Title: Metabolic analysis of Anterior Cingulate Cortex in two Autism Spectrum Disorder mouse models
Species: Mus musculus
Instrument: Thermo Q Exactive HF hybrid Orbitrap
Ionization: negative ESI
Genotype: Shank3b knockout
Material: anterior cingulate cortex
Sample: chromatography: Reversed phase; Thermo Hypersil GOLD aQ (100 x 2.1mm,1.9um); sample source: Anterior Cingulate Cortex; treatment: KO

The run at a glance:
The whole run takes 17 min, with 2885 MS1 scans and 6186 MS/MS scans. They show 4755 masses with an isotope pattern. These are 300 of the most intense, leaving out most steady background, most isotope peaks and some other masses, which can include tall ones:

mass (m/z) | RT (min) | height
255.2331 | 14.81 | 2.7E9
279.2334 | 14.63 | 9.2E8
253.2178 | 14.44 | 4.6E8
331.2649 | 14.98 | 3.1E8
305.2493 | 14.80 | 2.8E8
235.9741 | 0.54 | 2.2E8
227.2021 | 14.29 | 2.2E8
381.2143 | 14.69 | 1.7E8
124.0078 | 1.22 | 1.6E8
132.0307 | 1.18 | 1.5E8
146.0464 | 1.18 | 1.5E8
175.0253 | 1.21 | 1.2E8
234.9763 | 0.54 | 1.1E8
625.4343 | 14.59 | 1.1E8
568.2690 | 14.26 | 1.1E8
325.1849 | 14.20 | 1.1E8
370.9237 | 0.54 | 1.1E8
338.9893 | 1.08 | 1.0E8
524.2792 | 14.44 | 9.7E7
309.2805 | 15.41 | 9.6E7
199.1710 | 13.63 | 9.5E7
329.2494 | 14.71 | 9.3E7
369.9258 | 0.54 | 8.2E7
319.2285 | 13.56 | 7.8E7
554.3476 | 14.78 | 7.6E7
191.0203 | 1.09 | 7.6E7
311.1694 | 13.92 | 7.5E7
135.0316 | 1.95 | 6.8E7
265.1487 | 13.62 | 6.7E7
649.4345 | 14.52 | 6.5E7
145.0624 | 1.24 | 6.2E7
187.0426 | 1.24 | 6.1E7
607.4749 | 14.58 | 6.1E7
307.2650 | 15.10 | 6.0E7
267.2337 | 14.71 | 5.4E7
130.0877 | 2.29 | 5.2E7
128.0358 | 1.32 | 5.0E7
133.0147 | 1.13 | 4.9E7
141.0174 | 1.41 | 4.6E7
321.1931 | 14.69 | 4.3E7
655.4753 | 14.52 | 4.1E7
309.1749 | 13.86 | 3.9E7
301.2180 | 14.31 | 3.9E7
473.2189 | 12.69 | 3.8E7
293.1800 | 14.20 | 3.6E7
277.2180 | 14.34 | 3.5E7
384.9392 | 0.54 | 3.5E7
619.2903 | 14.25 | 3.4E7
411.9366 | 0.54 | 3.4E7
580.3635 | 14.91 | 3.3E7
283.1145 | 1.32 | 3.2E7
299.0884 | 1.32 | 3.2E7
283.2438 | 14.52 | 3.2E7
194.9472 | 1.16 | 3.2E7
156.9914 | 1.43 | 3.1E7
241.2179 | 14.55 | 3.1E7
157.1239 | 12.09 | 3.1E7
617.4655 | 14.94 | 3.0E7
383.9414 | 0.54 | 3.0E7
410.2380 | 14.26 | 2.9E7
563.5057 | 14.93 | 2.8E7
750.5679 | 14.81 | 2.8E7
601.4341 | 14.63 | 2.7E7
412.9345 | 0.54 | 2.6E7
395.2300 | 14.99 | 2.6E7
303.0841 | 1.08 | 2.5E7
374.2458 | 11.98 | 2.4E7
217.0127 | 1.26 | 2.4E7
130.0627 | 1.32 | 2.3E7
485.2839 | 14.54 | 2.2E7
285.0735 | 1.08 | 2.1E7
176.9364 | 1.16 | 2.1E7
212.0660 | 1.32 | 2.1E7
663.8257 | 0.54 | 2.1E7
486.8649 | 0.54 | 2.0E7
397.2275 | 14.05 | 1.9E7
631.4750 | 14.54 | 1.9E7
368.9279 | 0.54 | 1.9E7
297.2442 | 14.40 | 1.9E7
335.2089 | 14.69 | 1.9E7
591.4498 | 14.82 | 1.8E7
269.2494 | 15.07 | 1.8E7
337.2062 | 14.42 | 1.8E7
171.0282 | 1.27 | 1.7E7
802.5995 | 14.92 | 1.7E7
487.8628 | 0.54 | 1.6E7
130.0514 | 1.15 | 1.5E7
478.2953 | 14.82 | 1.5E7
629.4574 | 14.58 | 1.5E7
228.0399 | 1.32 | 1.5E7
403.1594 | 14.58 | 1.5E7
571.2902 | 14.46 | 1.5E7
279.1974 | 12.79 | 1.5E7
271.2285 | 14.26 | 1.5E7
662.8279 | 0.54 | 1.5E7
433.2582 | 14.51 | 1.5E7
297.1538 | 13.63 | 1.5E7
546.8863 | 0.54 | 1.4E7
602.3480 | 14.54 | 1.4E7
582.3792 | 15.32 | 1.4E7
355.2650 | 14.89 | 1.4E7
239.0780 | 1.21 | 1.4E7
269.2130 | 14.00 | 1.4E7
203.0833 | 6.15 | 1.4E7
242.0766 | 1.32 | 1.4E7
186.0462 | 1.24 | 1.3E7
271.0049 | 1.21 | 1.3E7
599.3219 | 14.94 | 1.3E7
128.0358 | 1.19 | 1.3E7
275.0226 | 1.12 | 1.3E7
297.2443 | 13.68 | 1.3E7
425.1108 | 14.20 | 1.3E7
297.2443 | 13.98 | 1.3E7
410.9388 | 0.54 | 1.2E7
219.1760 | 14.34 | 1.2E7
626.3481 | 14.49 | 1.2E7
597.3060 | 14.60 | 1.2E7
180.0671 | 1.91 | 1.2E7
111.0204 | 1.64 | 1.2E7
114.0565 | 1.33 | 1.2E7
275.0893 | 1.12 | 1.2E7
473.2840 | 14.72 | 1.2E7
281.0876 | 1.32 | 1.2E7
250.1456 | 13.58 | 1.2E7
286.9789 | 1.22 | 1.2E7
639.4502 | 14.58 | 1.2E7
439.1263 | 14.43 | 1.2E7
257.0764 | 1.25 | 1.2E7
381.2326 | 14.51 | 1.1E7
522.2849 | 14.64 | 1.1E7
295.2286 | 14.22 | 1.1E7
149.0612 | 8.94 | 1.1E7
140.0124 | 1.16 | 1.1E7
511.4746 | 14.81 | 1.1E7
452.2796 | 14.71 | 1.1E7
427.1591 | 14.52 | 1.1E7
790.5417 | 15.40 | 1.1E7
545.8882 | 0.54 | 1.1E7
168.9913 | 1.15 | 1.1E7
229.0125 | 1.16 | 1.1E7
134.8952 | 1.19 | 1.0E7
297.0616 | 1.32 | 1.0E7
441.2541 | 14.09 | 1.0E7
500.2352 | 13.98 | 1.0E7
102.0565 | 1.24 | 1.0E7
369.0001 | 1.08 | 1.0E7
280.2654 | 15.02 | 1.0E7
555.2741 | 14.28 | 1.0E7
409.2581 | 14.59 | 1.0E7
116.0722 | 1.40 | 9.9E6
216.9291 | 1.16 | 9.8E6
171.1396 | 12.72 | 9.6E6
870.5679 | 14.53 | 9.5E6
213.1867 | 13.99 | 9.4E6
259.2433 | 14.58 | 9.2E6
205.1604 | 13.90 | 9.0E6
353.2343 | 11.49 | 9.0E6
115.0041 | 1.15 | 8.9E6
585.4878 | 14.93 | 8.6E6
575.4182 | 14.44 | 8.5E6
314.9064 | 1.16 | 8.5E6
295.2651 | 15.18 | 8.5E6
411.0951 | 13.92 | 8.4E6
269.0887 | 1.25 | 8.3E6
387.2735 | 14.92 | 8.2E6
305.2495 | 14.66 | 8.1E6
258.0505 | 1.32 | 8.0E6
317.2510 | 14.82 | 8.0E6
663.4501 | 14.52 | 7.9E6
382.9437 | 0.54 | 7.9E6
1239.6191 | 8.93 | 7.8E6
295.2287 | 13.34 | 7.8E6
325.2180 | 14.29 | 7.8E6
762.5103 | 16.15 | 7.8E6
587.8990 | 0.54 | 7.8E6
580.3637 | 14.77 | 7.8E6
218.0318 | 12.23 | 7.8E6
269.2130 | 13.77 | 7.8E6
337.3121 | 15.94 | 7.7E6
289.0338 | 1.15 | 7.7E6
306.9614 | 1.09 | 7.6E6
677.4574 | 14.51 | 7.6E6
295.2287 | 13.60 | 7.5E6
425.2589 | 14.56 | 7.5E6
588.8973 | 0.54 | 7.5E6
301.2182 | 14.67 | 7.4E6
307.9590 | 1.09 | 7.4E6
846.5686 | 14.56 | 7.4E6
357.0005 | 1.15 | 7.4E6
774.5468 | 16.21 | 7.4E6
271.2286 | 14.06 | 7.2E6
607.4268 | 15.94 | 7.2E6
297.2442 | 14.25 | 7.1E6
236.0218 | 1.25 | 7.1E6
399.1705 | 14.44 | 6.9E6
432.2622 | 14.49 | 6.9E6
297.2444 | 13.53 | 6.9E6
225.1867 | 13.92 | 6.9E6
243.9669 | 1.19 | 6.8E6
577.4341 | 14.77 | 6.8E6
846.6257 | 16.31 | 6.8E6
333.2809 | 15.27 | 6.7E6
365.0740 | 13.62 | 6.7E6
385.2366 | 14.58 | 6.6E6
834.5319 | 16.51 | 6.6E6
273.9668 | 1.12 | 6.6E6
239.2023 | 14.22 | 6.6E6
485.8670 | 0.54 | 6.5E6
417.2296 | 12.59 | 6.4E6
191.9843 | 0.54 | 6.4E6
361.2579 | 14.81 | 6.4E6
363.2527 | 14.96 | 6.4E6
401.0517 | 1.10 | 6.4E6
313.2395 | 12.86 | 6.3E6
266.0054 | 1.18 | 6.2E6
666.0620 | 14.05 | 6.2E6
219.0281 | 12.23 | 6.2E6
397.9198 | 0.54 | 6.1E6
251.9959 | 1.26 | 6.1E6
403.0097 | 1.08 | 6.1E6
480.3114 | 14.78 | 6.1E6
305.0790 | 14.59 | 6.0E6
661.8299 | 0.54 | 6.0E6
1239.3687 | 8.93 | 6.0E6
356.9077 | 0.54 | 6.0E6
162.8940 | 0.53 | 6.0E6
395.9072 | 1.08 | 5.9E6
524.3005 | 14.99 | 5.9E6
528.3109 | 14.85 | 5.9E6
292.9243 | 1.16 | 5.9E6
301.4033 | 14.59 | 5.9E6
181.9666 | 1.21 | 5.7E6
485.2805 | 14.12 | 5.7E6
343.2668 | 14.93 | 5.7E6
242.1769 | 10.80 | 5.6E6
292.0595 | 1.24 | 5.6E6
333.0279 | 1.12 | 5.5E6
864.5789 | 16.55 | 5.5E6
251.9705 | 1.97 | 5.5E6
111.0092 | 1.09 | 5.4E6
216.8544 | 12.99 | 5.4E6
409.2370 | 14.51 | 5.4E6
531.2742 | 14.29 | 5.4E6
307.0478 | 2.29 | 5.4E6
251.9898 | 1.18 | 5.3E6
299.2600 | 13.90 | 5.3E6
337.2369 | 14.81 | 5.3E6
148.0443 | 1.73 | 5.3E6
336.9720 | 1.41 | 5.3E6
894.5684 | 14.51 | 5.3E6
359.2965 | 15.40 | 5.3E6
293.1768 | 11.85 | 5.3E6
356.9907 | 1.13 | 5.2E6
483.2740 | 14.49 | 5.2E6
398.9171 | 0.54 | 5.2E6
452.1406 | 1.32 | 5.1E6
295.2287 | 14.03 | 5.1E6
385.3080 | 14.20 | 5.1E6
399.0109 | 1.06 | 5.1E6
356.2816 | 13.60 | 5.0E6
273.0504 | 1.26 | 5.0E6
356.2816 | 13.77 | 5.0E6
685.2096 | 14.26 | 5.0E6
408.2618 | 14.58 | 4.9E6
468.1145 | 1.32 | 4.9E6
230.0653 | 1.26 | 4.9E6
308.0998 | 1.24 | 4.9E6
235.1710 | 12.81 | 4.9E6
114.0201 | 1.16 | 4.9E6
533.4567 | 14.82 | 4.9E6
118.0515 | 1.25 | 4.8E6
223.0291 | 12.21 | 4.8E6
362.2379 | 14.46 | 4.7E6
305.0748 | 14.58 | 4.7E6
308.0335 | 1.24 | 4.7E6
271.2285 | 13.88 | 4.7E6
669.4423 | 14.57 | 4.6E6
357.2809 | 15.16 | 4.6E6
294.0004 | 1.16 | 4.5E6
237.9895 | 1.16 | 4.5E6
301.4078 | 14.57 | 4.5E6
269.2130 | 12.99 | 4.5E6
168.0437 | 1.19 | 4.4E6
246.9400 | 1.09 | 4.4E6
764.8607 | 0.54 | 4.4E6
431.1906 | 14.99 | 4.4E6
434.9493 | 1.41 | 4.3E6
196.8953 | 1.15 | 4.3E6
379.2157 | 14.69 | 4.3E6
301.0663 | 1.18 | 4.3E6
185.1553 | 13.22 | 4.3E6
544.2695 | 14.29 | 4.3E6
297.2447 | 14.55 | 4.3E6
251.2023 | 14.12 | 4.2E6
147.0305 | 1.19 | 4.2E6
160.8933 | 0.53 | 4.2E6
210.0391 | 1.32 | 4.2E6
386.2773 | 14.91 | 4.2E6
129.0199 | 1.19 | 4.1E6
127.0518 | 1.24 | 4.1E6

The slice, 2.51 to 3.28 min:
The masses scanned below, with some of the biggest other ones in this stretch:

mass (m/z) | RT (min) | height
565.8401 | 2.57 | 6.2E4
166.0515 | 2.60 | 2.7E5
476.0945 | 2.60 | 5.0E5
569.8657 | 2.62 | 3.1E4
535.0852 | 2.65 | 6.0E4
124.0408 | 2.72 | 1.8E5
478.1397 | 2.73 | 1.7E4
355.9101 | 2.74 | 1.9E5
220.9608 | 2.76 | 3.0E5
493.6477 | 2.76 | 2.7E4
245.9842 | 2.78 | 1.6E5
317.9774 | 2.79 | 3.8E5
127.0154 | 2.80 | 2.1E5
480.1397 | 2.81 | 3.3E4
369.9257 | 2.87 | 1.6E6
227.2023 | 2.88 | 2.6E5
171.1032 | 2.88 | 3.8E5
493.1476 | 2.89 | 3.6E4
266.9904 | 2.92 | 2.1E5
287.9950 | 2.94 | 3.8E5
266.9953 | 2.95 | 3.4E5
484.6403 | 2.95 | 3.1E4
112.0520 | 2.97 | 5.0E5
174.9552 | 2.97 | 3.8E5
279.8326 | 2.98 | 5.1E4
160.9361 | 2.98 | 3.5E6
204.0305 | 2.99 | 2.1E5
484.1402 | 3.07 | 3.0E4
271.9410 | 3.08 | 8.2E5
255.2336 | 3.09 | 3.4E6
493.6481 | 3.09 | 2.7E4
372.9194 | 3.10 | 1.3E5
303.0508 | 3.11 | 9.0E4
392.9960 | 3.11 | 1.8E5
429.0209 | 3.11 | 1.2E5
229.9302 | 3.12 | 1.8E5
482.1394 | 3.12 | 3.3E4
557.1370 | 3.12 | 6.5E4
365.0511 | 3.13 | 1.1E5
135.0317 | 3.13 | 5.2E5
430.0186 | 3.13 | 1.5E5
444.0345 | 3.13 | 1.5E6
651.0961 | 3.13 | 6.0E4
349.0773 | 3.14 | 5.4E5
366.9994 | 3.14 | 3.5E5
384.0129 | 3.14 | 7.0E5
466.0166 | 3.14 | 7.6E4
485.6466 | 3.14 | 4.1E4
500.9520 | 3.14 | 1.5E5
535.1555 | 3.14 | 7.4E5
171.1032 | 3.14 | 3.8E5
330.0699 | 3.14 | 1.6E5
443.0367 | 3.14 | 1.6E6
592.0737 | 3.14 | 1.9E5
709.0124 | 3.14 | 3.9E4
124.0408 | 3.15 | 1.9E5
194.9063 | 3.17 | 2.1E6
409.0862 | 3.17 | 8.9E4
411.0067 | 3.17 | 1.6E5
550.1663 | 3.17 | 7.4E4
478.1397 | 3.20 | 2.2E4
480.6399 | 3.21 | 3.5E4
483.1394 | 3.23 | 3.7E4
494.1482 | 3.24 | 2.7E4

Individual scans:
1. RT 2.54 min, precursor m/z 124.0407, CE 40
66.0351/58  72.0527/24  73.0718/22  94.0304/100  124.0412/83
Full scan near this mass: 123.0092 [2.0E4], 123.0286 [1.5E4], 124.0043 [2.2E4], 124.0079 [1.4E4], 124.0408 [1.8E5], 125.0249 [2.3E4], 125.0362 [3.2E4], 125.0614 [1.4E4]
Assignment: Ion C6H6NO2-, likely [M-H]- of C6H7NO2; structure open. Estimated probability 0.96.
Peaks:
66.0351: C4H4N- loss of C2H2O2
94.0304: C5H4NO- loss of CH2O
124.0412: precursor
Candidates for C6H7NO2 [M-H]-, with the chance of each:
5-(hydroxymethyl)-1H-pyrrole-2-carbaldehyde, O=Cc1ccc(CO)[nH]1, p=24%
4-(hydroxymethyl)-1H-pyrrole-2-carbaldehyde, O=Cc1cc(CO)c[nH]1, p=13%
3-(hydroxymethyl)-1H-pyrrole-2-carbaldehyde, O=Cc1[nH]ccc1CO, p=9%
other, p=54%

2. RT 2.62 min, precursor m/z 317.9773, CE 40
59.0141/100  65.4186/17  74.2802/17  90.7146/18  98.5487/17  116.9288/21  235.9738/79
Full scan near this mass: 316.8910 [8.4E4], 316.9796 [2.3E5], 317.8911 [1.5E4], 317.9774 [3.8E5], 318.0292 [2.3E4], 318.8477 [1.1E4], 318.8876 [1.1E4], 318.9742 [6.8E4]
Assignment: Likely salt cluster ion: C6H11NO8PNaK-. Estimated probability 0.83.

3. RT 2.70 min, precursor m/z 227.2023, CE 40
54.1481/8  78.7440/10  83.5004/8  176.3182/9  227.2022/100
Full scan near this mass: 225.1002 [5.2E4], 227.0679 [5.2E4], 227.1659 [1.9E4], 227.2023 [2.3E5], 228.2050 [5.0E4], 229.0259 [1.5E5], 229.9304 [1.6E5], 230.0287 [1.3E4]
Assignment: Tentative composition C14H27O2-. This scan alone may not settle the call.

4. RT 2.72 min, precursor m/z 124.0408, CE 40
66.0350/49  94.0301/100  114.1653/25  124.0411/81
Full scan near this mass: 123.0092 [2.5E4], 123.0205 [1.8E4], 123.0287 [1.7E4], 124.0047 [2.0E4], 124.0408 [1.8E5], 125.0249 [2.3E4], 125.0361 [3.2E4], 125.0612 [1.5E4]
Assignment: Ion C6H6NO2-, likely [M-H]- of C6H7NO2; structure open. Estimated probability 0.99.
Peaks:
66.0350: C4H4N- loss of C2H2O2
94.0301: C5H4NO- loss of CH2O
124.0411: precursor
Candidates for C6H7NO2 [M-H]-, with the chance of each:
5-(hydroxymethyl)-1H-pyrrole-2-carbaldehyde, O=Cc1ccc(CO)[nH]1, p=33%
4-(hydroxymethyl)-1H-pyrrole-2-carbaldehyde, O=Cc1cc(CO)c[nH]1, p=11%
3-(hydroxymethyl)-1H-pyrrole-2-carbaldehyde, O=Cc1[nH]ccc1CO, p=3%
other, p=53%

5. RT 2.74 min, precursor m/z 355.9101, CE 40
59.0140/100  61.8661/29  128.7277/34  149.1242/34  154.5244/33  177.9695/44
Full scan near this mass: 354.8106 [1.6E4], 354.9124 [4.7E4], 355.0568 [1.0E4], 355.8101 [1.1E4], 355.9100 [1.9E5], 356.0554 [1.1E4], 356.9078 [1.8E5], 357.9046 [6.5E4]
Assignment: Likely inorganic or metal-containing ion. This scan alone may not settle the call. Estimated probability 0.78.

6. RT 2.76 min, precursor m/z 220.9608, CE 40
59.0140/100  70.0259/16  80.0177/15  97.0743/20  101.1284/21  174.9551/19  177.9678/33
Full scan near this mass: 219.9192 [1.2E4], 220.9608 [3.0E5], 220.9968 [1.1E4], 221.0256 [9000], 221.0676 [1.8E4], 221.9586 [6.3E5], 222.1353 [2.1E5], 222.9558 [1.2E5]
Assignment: Likely inorganic or metal-containing ion. This scan alone may not settle the call. Estimated probability 0.78.

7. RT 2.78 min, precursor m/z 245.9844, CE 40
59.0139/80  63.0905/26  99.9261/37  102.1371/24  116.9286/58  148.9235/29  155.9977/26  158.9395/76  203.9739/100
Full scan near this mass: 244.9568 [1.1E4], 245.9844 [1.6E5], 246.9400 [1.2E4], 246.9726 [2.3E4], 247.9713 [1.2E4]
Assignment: Likely inorganic or metal-containing ion. Estimated probability 0.80.

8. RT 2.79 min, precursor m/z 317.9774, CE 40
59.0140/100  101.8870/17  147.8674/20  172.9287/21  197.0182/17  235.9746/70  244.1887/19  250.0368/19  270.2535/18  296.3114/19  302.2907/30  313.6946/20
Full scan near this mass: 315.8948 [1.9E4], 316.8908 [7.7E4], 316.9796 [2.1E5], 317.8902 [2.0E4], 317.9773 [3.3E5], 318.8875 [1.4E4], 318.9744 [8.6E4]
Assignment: Likely salt cluster ion: C6H11NO8PNaK-. This scan alone may not settle the call. Estimated probability 0.93.

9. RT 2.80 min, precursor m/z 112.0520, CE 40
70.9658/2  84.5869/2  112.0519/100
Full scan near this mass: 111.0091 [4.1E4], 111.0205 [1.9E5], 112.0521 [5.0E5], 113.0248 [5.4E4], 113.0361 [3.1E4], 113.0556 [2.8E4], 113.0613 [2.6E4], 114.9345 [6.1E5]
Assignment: Tentative composition C4H6N3O-. This scan alone may not settle the call.

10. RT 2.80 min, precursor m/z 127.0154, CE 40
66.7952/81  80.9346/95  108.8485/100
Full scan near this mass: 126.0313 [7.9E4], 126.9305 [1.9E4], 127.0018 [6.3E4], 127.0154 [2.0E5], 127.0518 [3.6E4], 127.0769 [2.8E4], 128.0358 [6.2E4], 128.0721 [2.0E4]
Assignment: Tentative composition C4H3N2O3-. This scan alone may not settle the call. Some main peaks are unassigned, so the spectrum may be mixed.

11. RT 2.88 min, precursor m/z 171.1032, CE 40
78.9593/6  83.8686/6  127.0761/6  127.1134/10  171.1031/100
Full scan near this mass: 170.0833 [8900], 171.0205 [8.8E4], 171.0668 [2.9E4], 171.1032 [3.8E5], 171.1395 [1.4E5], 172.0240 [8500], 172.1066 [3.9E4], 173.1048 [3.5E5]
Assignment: The ion is C9H15O3-. Estimated probability 0.98.
Peaks:
127.0761: C7H11O2- loss of C2H4O
127.1134: C8H15O- loss of CO2
171.1031: precursor

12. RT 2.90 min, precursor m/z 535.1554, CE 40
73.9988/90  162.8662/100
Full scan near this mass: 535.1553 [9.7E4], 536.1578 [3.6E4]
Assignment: The ion is C20H23N8O10-. This scan alone may not settle the call. Some main peaks are unassigned, so the spectrum may be mixed.

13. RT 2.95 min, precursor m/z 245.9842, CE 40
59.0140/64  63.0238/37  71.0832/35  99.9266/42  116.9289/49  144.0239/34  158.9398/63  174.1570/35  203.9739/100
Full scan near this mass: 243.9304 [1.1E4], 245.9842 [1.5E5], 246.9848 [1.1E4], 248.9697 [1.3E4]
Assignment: Likely inorganic or metal-containing ion. Estimated probability 0.80.

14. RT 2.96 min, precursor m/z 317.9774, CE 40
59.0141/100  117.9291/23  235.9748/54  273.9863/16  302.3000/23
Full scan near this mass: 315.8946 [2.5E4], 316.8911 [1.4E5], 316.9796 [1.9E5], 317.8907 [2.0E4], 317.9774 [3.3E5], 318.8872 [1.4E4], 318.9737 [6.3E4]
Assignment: Likely salt cluster ion: C6H11NO8PNaK-. Estimated probability 0.83.

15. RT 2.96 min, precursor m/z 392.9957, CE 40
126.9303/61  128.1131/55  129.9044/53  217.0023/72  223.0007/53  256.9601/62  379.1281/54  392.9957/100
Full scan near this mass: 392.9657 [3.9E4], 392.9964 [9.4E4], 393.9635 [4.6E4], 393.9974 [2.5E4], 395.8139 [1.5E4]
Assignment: Likely inorganic or metal-containing ion. This scan alone may not settle the call. Estimated probability 0.78.

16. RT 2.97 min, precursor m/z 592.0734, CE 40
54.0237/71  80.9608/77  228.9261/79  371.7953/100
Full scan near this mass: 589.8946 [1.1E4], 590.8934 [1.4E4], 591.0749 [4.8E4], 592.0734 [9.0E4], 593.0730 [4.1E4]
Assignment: Likely inorganic or metal-containing ion. Estimated probability 0.65.

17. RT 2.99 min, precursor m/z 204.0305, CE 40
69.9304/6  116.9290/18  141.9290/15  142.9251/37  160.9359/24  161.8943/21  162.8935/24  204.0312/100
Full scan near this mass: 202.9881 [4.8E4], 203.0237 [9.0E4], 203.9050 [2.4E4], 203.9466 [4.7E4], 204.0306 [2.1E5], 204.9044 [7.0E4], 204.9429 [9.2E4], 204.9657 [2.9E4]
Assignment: Likely inorganic or metal-containing ion. Estimated probability 0.80.

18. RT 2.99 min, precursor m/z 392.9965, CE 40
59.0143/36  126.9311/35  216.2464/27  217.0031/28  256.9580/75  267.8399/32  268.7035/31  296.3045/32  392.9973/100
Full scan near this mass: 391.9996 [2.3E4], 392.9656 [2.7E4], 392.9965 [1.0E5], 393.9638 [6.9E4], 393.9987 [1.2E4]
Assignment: Likely inorganic or metal-containing ion. This scan alone may not settle the call. Estimated probability 0.78.

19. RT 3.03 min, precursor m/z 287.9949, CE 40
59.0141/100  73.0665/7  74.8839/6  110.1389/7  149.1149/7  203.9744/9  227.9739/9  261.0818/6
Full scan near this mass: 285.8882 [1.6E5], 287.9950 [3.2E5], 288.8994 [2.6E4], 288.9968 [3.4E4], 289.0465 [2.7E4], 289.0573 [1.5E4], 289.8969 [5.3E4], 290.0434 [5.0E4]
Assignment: Unknown.

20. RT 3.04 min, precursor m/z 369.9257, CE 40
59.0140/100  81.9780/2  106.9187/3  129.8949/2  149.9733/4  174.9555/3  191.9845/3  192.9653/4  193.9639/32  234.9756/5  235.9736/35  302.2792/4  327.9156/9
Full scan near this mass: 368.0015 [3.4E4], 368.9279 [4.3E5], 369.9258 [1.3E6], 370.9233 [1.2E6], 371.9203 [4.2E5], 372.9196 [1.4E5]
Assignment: Likely inorganic or metal-containing ion. Estimated probability 0.80.

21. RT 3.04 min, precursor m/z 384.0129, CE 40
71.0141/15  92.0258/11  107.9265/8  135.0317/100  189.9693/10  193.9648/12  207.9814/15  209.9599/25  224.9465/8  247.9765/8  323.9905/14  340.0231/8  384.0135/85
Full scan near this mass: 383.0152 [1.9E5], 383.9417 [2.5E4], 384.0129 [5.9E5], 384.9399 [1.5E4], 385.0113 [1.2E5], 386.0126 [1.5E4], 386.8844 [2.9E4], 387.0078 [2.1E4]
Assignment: Neutral losses: C6H8O6 to 207.9814.

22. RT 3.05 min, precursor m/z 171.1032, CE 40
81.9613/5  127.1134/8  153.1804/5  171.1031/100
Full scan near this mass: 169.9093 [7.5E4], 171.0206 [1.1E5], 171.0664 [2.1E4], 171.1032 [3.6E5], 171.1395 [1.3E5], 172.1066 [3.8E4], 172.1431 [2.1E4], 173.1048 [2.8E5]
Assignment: The ion is C9H15O3-.

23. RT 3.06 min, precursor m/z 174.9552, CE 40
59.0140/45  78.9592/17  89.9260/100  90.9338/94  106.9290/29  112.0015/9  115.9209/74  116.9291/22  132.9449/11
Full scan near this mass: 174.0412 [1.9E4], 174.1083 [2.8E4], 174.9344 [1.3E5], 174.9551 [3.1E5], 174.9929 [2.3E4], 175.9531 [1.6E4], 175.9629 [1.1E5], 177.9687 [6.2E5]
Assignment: Likely inorganic or metal-containing ion. Estimated probability 0.80.

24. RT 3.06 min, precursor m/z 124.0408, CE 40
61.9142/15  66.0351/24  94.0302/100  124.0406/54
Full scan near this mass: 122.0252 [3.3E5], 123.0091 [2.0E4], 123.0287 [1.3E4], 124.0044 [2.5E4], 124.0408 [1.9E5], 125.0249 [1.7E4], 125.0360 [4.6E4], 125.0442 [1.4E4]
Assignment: Ion C6H6NO2-, likely [M-H]- of C6H7NO2; structure open. Estimated probability 0.90.
Peaks:
66.0351: C4H4N- loss of C2H2O2
94.0302: C5H4NO- loss of CH2O
124.0406: precursor

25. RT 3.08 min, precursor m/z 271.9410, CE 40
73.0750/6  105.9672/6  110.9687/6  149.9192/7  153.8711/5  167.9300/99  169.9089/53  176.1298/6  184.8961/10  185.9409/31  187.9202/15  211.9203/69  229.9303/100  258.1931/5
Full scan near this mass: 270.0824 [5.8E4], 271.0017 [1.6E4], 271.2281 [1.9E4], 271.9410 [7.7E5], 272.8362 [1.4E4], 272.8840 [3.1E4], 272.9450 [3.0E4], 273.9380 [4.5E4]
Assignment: Likely inorganic or metal-containing ion. Estimated probability 0.80.

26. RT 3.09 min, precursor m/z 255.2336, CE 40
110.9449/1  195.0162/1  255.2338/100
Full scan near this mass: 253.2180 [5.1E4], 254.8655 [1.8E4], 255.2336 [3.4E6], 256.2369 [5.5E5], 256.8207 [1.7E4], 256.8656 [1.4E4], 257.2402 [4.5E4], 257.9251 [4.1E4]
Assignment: Tentative composition C16H31O2-. This scan alone may not settle the call.

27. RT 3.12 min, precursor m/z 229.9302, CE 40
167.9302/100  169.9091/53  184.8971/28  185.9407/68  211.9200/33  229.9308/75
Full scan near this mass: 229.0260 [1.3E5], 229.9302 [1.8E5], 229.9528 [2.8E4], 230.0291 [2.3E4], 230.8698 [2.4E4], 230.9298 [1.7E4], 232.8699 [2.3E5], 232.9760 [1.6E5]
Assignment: Likely inorganic or metal-containing ion. Estimated probability 0.80.

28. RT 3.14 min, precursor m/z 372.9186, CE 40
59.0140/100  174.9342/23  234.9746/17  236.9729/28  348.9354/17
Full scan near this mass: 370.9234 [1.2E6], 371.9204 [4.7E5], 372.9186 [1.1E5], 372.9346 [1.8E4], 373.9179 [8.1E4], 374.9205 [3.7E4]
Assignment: Likely inorganic or metal-containing ion. Estimated probability 0.65.

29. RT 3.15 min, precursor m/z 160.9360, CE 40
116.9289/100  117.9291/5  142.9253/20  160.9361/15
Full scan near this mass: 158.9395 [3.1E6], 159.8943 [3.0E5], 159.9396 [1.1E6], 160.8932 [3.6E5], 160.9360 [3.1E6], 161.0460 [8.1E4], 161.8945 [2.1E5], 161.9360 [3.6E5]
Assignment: Likely inorganic or metal-containing ion. Estimated probability 0.80.

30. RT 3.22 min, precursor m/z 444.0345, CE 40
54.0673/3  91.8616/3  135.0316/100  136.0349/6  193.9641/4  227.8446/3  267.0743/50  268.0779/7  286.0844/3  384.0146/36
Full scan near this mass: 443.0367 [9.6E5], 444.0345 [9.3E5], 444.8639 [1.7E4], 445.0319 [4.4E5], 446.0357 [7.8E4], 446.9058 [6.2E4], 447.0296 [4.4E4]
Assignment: Neutral losses: C2H4O2 to 384.0146.

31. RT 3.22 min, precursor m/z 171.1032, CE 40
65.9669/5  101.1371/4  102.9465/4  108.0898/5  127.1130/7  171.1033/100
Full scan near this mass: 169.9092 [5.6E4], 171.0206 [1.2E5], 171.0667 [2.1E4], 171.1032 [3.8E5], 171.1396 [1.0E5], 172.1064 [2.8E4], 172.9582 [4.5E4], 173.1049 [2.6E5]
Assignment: Tentative composition C9H15O3-.

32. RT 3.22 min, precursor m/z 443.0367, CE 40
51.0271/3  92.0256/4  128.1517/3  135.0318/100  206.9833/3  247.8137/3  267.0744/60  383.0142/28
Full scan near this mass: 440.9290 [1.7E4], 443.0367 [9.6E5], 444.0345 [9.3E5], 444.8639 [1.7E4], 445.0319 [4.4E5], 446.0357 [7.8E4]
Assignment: Ranked ion formulas (unconfirmed): C17H17Cl2N4O4S-, score 0.12.

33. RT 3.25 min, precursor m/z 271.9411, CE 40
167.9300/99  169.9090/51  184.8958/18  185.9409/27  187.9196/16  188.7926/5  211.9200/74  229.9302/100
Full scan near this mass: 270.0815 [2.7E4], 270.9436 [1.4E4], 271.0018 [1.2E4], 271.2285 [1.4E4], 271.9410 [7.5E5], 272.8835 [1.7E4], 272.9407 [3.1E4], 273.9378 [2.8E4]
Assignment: Likely inorganic or metal-containing ion. Estimated probability 0.80.

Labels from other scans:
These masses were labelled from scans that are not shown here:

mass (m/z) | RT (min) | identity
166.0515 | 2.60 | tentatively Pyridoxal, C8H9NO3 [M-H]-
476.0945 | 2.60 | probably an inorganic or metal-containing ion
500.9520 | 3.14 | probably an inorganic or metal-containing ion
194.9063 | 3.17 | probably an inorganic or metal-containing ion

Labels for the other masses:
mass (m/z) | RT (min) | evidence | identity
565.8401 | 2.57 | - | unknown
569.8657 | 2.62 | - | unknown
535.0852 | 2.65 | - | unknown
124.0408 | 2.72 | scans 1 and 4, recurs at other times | probably C6H7NO2 [M-H]- (perhaps background, or a peak's tail)
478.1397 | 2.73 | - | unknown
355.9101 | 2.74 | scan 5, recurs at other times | probably an inorganic or metal-containing ion (perhaps background, or a peak's tail)
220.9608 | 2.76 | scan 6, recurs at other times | probably an inorganic or metal-containing ion (perhaps background, or a peak's tail)
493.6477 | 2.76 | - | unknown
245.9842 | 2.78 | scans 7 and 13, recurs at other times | probably an inorganic or metal-containing ion (perhaps background, or a peak's tail)
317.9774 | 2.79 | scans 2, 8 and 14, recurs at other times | probably a salt cluster ion (perhaps background, or a peak's tail)
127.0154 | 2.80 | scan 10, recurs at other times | tentatively C4H3N2O3- (the spectrum may be mixed) (perhaps background, or a peak's tail)
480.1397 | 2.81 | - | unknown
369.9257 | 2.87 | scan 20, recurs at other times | probably an inorganic or metal-containing ion (perhaps background, or a peak's tail)
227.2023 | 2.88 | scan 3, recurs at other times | tentatively C14H27O2- (perhaps background, or a peak's tail)
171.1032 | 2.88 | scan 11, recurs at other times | C9H15O3- (perhaps background, or a peak's tail)
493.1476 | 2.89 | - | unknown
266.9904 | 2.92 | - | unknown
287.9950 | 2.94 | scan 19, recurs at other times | unknown (perhaps background, or a peak's tail)
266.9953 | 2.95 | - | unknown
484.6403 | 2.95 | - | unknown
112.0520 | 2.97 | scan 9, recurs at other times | tentatively C4H6N3O- (perhaps background, or a peak's tail)
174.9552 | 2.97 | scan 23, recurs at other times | probably an inorganic or metal-containing ion (perhaps background, or a peak's tail)
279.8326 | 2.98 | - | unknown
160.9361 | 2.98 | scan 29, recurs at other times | probably an inorganic or metal-containing ion (perhaps background, or a peak's tail)
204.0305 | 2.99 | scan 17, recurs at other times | probably an inorganic or metal-containing ion (perhaps background, or a peak's tail)
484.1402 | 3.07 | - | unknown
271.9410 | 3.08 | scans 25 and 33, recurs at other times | probably an inorganic or metal-containing ion (perhaps background, or a peak's tail)
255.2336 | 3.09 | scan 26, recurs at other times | tentatively C16H31O2- (perhaps background, or a peak's tail)
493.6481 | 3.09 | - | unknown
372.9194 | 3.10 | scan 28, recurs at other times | probably an inorganic or metal-containing ion (perhaps background, or a peak's tail)
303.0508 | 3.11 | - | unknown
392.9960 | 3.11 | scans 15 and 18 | probably an inorganic or metal-containing ion
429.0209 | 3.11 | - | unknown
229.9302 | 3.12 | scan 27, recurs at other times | probably an inorganic or metal-containing ion (perhaps background, or a peak's tail)
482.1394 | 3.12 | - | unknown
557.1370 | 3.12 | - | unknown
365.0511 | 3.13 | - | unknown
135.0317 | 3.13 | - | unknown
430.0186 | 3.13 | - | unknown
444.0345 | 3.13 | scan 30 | unknown
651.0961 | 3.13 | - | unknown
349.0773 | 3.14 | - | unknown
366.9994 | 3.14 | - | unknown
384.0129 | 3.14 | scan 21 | unknown
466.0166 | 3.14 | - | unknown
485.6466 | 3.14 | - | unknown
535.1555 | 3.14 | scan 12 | probably C20H23N8O10- (the spectrum may be mixed)
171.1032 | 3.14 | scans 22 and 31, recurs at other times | probably C9H15O3- (perhaps background, or a peak's tail)
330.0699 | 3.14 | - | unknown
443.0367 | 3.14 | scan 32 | unknown
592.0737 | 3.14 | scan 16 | probably an inorganic or metal-containing ion
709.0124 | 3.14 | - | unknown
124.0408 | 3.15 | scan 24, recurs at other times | probably C6H7NO2 [M-H]- (perhaps background, or a peak's tail)
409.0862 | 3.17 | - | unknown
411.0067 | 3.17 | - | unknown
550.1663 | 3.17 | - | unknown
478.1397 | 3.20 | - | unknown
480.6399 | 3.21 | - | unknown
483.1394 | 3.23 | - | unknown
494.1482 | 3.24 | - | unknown